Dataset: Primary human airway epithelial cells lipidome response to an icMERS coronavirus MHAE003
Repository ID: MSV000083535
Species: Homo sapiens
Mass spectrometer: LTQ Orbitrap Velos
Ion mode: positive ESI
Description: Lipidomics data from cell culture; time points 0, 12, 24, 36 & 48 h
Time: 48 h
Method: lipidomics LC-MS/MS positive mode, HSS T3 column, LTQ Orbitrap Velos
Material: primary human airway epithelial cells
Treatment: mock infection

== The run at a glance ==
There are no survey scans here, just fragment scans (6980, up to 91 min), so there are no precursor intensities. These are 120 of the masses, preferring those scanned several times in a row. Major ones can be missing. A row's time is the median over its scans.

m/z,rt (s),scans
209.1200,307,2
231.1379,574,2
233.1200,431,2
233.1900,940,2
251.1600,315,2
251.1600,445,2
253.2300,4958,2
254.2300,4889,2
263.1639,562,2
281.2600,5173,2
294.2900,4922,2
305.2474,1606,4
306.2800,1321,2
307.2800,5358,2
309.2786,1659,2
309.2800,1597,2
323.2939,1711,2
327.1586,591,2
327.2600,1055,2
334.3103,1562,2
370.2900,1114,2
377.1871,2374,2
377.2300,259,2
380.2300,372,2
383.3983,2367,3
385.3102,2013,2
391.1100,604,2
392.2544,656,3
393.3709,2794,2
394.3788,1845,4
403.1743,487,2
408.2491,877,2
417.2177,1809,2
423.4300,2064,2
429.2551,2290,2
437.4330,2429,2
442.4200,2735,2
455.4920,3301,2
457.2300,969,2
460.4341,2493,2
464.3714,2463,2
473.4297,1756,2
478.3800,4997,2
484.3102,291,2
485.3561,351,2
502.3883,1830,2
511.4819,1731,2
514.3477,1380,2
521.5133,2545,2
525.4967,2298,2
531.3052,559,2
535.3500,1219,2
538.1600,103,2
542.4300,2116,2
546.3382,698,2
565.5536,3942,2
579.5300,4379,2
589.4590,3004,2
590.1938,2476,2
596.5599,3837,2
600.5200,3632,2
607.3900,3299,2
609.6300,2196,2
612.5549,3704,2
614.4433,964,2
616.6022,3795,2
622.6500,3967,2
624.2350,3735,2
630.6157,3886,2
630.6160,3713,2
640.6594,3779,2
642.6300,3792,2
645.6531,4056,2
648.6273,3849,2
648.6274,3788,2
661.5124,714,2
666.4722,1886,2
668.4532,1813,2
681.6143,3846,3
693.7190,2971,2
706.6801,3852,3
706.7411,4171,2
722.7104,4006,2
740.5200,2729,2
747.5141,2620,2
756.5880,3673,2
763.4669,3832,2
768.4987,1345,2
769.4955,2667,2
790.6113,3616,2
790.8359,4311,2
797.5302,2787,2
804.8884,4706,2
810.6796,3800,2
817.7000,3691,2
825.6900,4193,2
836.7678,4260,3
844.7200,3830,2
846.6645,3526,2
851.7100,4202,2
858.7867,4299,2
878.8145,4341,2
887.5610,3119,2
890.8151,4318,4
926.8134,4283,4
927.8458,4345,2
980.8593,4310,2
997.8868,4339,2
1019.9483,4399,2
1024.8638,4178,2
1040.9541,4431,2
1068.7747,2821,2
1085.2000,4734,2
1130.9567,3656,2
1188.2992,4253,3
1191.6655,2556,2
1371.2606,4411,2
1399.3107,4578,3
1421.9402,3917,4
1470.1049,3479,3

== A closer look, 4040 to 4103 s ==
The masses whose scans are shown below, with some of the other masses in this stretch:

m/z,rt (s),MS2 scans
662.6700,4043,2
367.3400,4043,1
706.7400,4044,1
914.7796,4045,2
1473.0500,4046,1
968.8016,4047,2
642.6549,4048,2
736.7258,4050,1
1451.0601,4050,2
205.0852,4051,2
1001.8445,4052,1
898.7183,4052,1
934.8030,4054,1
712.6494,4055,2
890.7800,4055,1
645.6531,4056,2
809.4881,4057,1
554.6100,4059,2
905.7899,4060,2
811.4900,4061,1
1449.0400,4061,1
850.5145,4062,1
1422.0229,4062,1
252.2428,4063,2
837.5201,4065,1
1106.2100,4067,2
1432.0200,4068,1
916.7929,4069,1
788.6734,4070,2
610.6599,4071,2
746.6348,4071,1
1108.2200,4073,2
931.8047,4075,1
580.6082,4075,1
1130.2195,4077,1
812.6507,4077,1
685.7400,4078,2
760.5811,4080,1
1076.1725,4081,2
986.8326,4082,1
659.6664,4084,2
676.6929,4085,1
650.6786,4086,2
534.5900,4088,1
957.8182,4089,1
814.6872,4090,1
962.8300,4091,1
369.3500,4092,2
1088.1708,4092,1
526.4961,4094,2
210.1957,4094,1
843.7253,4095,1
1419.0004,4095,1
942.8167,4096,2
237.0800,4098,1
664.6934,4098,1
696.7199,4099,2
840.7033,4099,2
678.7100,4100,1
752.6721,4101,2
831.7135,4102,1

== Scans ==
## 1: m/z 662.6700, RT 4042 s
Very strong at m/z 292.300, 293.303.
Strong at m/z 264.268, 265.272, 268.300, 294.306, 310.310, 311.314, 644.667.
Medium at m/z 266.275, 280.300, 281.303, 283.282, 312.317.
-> Tentative composition C44H86NO2+. What was isolated is the M+2 isotope of that ion.

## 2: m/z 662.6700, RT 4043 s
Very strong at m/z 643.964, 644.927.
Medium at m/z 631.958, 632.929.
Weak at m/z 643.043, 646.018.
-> Tentative composition C44H86NO2+. What was isolated is the M+2 isotope of that ion.

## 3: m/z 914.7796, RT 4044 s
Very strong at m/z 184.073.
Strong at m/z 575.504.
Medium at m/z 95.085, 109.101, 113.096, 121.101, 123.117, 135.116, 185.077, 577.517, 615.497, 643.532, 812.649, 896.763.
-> By mass alone: 123.117 C9H15+, 121.101 C9H13+, 109.101 C8H13+, 95.085 C7H11+. No formula scored well. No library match. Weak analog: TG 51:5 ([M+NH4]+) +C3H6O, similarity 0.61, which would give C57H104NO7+.

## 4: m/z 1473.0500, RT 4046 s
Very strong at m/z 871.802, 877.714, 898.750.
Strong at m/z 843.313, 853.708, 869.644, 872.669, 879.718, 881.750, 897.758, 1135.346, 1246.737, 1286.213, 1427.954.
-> Tentative composition C81H152NO17P2+. Much of the strong signal is not assigned to this ion.

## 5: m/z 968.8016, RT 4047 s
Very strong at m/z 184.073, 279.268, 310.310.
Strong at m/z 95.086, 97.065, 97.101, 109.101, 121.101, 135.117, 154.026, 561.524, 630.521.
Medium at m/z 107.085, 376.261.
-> Likely formula C57H110NO8P ([M+H]+, ion C57H111NO8P+).
Possible structures for C57H110NO8P [M+H]+ (probability): 0.10 CCCCCCCCC=CCCCCCCCC(=O)OC(COC=CCCCCCCCCCCCCCC)COP(=O)(O)OCCNC(=O)CCCCCCCCCCCCCCCCC; 0.90 something else
Fragment ions: 95.086 C7H11+; 97.065 C6H9O+; 97.101 C7H13+; 107.085 C8H11+; 109.101 C8H13+; 121.101 C9H13+; 135.117 C10H15+; 154.026 C3H9NO4P+; 184.073 C5H15NO4P+; 279.268 C19H35O+; 310.310 C20H40NO+; 561.524 C37H69O3+; 630.521 C36H73NO5P+

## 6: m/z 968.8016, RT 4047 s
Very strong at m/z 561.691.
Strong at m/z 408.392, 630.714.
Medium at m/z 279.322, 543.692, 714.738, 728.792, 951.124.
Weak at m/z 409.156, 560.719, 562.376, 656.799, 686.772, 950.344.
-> Tentative composition C57H111NO8P+. A better scan would help confirm this.

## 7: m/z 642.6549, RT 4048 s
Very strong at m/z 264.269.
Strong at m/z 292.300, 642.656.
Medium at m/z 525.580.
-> Formula candidates: C44H84NO+ 0.46. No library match.

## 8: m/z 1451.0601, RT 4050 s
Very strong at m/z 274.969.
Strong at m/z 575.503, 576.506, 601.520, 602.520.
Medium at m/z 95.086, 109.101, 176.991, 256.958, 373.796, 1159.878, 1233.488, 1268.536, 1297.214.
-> Tentative composition C79H154NO17P2+.
Fragment ions: 95.086 C7H11+; 109.101 C8H13+; 256.958 C4H4NO10P+•

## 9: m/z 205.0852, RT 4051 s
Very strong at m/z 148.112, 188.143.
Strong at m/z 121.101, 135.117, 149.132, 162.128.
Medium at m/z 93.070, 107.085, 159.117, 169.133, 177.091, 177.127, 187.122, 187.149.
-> Tentative composition C12H13O3+. A better scan would help confirm this.

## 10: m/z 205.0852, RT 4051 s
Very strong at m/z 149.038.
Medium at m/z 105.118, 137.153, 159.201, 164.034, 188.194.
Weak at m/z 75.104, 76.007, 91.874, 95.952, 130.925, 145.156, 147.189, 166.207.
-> Tentative composition C12H13O3+.

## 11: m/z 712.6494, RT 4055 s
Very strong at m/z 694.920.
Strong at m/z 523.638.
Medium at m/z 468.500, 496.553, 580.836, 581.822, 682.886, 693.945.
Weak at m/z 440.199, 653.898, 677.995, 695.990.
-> Composition C43H86NO6+; not identified further. A better scan would help confirm this. Much of the strong signal is not assigned to this ion.

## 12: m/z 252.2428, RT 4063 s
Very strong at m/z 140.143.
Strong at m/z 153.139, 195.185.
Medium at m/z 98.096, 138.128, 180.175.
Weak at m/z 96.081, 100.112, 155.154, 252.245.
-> Likely formula C15H29N3 ([M+H]+, ion C15H30N3+).
Fragment ions: 98.096 C6H12N+; 138.128 C9H16N+; 140.143 C9H18N+; 153.139 C9H17N2+ (C6H13N lost); 180.175 C12H22N+ (C3H8N2 lost); 195.185 C12H23N2+ (C3H7N lost); 252.245 precursor

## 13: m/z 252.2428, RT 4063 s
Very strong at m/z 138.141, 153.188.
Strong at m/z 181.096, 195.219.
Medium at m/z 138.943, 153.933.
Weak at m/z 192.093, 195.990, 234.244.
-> Composition C15H30N3+; not identified further. A better scan would help confirm this. Much of the strong signal is not assigned to this ion.

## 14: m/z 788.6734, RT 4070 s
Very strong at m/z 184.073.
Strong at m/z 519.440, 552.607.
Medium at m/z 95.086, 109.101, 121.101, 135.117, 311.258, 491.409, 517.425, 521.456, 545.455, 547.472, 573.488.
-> Precursor ion composition C49H90NO6+; no structure assigned.
Fragment ions: 95.086 C7H11+; 109.101 C8H13+; 121.101 C9H13+; 135.117 C10H15+; 311.258 C19H35O3+; 491.409 C31H55O4+; 517.425 C33H57O4+; 519.440 C33H59O4+; 521.456 C33H61O4+; 545.455 C35H61O4+; 547.472 C35H63O4+; 552.607 C37H78NO+; 573.488 C37H65O4+

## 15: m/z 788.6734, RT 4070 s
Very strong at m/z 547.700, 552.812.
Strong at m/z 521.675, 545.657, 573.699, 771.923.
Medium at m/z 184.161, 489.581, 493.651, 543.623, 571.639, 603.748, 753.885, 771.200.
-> Tentative composition C49H90NO6+. A better scan would help confirm this. Much of the strong signal is not assigned to this ion.

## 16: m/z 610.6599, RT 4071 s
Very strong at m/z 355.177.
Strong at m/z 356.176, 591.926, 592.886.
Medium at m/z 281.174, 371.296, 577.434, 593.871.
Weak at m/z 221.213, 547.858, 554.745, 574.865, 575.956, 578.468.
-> Reads as siloxane background ion. A better scan would help confirm this.

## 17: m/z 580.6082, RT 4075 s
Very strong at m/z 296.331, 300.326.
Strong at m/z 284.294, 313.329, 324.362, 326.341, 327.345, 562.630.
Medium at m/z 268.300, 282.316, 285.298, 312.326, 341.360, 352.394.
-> Reads as inorganic or metal-containing ion. A better scan would help confirm this.

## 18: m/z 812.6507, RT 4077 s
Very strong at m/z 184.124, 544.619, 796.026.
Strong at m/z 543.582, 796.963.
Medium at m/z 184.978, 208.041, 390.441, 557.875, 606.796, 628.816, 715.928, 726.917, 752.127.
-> Tentative composition C47H91NO7P+. A better scan would help confirm this.

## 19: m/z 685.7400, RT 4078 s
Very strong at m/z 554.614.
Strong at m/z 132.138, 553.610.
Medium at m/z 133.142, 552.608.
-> Reads as inorganic or metal-containing ion. A better scan would help confirm this.

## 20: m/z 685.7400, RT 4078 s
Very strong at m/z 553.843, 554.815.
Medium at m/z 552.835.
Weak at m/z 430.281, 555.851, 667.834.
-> Reads as inorganic or metal-containing ion. A better scan would help confirm this.

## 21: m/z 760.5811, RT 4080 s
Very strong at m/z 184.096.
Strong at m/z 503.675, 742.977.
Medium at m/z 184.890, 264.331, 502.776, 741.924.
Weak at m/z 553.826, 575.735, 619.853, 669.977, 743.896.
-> Tentatively the lipid PC 34:1 (C42H82NO8P, [M+H]+).
Fragment ions: 184.096 C9H14NO3+

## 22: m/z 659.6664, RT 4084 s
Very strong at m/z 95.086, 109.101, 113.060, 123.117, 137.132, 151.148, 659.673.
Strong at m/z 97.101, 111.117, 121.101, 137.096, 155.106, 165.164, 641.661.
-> Mass differences fit H2O to 641.661. Formula candidates: C45H87O2+ 0.79. Under C45H87O2+: peaks explained: 641.661 C45H85O+, 165.164 C12H21+, 155.106 C9H15O2+, 151.148 C11H19+, 137.132 C10H17+, 137.096 C9H13O+, 123.117 C9H15+, 121.101 C9H13+, 113.060 C6H9O2+, 111.117 C8H15+, 109.101 C8H13+, 97.101 C7H13+, 95.086 C7H11+. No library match.

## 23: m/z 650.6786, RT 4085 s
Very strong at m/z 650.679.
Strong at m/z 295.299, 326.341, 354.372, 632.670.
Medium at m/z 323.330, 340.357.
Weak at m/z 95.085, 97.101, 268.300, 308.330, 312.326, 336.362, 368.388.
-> Tentative composition C43H88NO2+.
Fragment ions: 95.085 C7H11+; 97.101 C7H13+; 268.300 C18H38N+; 295.299 C20H39O+; 308.330 C21H42N+; 312.326 C20H42NO+; 323.330 C22H43O+; 326.341 C21H44NO+; 336.362 C23H46N+; 340.357 C22H46NO+; 354.372 C23H48NO+; 368.388 C24H50NO+; 632.670 C43H86NO+ (H2O lost); 650.679 precursor

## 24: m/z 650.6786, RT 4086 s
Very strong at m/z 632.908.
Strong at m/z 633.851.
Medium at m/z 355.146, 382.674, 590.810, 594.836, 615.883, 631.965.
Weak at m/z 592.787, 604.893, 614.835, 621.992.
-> Reads as inorganic or metal-containing ion. A better scan would help confirm this.

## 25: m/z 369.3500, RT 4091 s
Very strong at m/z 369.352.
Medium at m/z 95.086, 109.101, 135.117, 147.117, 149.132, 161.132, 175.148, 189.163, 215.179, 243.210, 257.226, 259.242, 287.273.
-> Composition C27H45+; not identified further. Class: Steroids and steroid derivatives.
Fragment ions: 95.086 C7H11+; 109.101 C8H13+; 135.117 C10H15+; 147.117 C11H15+; 149.132 C11H17+; 161.132 C12H17+; 175.148 C13H19+; 189.163 C14H21+; 215.179 C16H23+; 243.210 C18H27+; 257.226 C19H29+; 259.242 C19H31+; 287.273 C21H35+ (C6H10 lost); 369.352 precursor

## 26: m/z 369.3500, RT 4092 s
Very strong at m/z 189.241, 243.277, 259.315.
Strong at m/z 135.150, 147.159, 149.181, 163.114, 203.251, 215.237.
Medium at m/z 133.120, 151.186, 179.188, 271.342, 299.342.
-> Composition C27H45+; not identified further. A better scan would help confirm this. Much of the strong signal is not assigned to this ion.

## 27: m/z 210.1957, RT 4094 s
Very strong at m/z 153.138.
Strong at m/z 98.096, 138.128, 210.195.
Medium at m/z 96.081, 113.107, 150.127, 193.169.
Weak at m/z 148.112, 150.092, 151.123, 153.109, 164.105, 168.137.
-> Likely formula C12H23N3 ([M+H]+, ion C12H24N3+).
Fragment ions: 96.081 C6H10N+; 98.096 C6H12N+; 113.107 C6H13N2+ (C6H11N lost); 138.128 C9H16N+ (C3H8N2 lost); 150.127 C10H16N+ (C2H8N2 lost); 153.138 C9H17N2+ (C3H7N lost); 193.169 C12H21N2+ (NH3 lost); 210.195 precursor

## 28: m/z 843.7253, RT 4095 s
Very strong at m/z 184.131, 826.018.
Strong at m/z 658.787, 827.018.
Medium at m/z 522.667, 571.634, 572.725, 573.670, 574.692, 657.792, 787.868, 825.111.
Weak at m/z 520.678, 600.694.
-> Tentative composition C49H100N2O6P+. Much of the strong signal is not assigned to this ion.

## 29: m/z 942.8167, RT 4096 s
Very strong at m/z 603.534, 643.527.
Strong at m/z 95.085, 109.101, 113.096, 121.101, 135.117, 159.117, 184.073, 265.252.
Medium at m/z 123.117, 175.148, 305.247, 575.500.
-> By mass alone: 159.117 C12H15+, 135.117 C10H15+, 123.117 C9H15+, 121.101 C9H13+, 109.101 C8H13+, 95.085 C7H11+. No formula scored well. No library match.

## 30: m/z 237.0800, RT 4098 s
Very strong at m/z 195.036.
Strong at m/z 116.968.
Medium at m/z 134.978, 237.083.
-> Reads as inorganic or metal-containing ion.

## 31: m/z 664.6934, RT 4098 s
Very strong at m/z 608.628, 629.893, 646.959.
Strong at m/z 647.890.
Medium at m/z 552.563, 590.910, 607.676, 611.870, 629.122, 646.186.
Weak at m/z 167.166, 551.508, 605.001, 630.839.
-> Tentative composition C44H90NO2+. A better scan would help confirm this.

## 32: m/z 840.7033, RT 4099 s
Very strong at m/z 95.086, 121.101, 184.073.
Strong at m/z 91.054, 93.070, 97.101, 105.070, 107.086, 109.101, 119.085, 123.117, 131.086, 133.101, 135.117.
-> By mass alone: 135.117 C10H15+, 133.101 C10H13+, 131.086 C10H11+, 123.117 C9H15+, 121.101 C9H13+, 119.085 C9H11+, 109.101 C8H13+, 107.086 C8H11+, 105.070 C8H9+, 97.101 C7H13+, 95.086 C7H11+, 93.070 C7H9+, 91.054 C7H7+. Commonly read as 91.054 (benzyl or tropylium), though other structures fit. No formula scored well. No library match.

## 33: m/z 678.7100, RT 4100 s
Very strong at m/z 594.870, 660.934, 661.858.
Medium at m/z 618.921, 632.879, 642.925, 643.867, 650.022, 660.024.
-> Reads as inorganic or metal-containing ion.

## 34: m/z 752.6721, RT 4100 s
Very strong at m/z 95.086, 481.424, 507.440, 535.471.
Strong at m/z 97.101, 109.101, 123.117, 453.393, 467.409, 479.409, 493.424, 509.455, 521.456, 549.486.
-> [M+NH4]+ of TG 43:1, C46H86O6 (rule-based lipid annotation).
Fragment ions: 95.086 C7H11+; 97.101 C7H13+; 109.101 C8H13+; 123.117 C9H15+; 453.393 C28H53O4+; 467.409 C29H55O4+; 479.409 C30H55O4+; 481.424 C30H57O4+; 493.424 C31H57O4+; 507.440 C32H59O4+; 509.455 C32H61O4+; 521.456 C33H61O4+; 535.471 C34H63O4+; 549.486 C35H65O4+

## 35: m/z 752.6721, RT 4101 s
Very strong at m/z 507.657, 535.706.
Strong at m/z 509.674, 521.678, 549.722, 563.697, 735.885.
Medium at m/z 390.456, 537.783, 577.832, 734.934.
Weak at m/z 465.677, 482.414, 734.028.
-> Composition C46H90NO6+; not identified further. A better scan would help confirm this. Much of the strong signal is not assigned to this ion.

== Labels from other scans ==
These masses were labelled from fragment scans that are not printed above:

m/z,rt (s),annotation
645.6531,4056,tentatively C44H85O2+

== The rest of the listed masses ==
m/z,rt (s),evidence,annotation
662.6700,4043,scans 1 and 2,perhaps an isotope peak of C44H86NO2+
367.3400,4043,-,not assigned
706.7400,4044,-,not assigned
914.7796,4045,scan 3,not assigned
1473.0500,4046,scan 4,tentatively C81H152NO17P2+ (the spectrum may be mixed)
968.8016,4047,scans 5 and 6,probably C57H110NO8P [M+H]+
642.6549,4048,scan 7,not assigned
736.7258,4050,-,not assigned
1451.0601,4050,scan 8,tentatively C79H154NO17P2+
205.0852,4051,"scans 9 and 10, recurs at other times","tentatively C12H13O3+ (perhaps background, or a peak's tail)"
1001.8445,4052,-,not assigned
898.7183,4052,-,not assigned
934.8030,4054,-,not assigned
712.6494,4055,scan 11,probably C43H86NO6+ (the spectrum may be mixed)
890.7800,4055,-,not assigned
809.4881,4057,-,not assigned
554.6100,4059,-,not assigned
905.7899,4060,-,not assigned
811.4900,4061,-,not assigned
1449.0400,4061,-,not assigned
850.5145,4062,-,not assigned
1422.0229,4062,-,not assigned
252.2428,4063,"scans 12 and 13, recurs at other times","probably C15H29N3 [M+H]+ (perhaps background, or a peak's tail)"
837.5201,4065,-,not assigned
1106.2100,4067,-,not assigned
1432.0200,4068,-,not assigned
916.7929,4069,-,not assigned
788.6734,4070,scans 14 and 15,C49H90NO6+
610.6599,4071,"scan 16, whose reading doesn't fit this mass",not assigned
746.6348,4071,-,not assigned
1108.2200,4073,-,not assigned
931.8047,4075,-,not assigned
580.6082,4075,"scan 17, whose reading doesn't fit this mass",not assigned
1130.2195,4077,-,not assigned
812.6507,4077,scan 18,tentatively C47H91NO7P+
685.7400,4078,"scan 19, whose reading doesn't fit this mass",not assigned
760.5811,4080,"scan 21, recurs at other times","tentatively PC 34:1, C42H82NO8P [M+H]+ (perhaps background, or a peak's tail)"
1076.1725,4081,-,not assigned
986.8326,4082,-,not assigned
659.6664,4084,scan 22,not assigned
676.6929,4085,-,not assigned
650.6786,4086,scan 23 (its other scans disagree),tentatively C43H88NO2+
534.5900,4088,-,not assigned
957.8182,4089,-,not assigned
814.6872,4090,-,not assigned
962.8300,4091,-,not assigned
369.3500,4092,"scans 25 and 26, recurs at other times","C27H45+ (perhaps background, or a peak's tail)"
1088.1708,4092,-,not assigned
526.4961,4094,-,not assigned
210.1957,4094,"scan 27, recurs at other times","probably C12H23N3 [M+H]+ (perhaps background, or a peak's tail)"
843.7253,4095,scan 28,tentatively C49H100N2O6P+ (the spectrum may be mixed)
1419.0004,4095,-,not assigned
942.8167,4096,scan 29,not assigned
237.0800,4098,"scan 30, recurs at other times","probably an inorganic or metal-containing ion (perhaps background, or a peak's tail)"
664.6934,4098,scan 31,tentatively C44H90NO2+
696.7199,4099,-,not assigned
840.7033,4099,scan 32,not assigned
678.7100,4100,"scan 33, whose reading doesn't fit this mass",not assigned
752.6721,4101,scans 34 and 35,"TG 43:1, C46H86O6 [M+NH4]+"
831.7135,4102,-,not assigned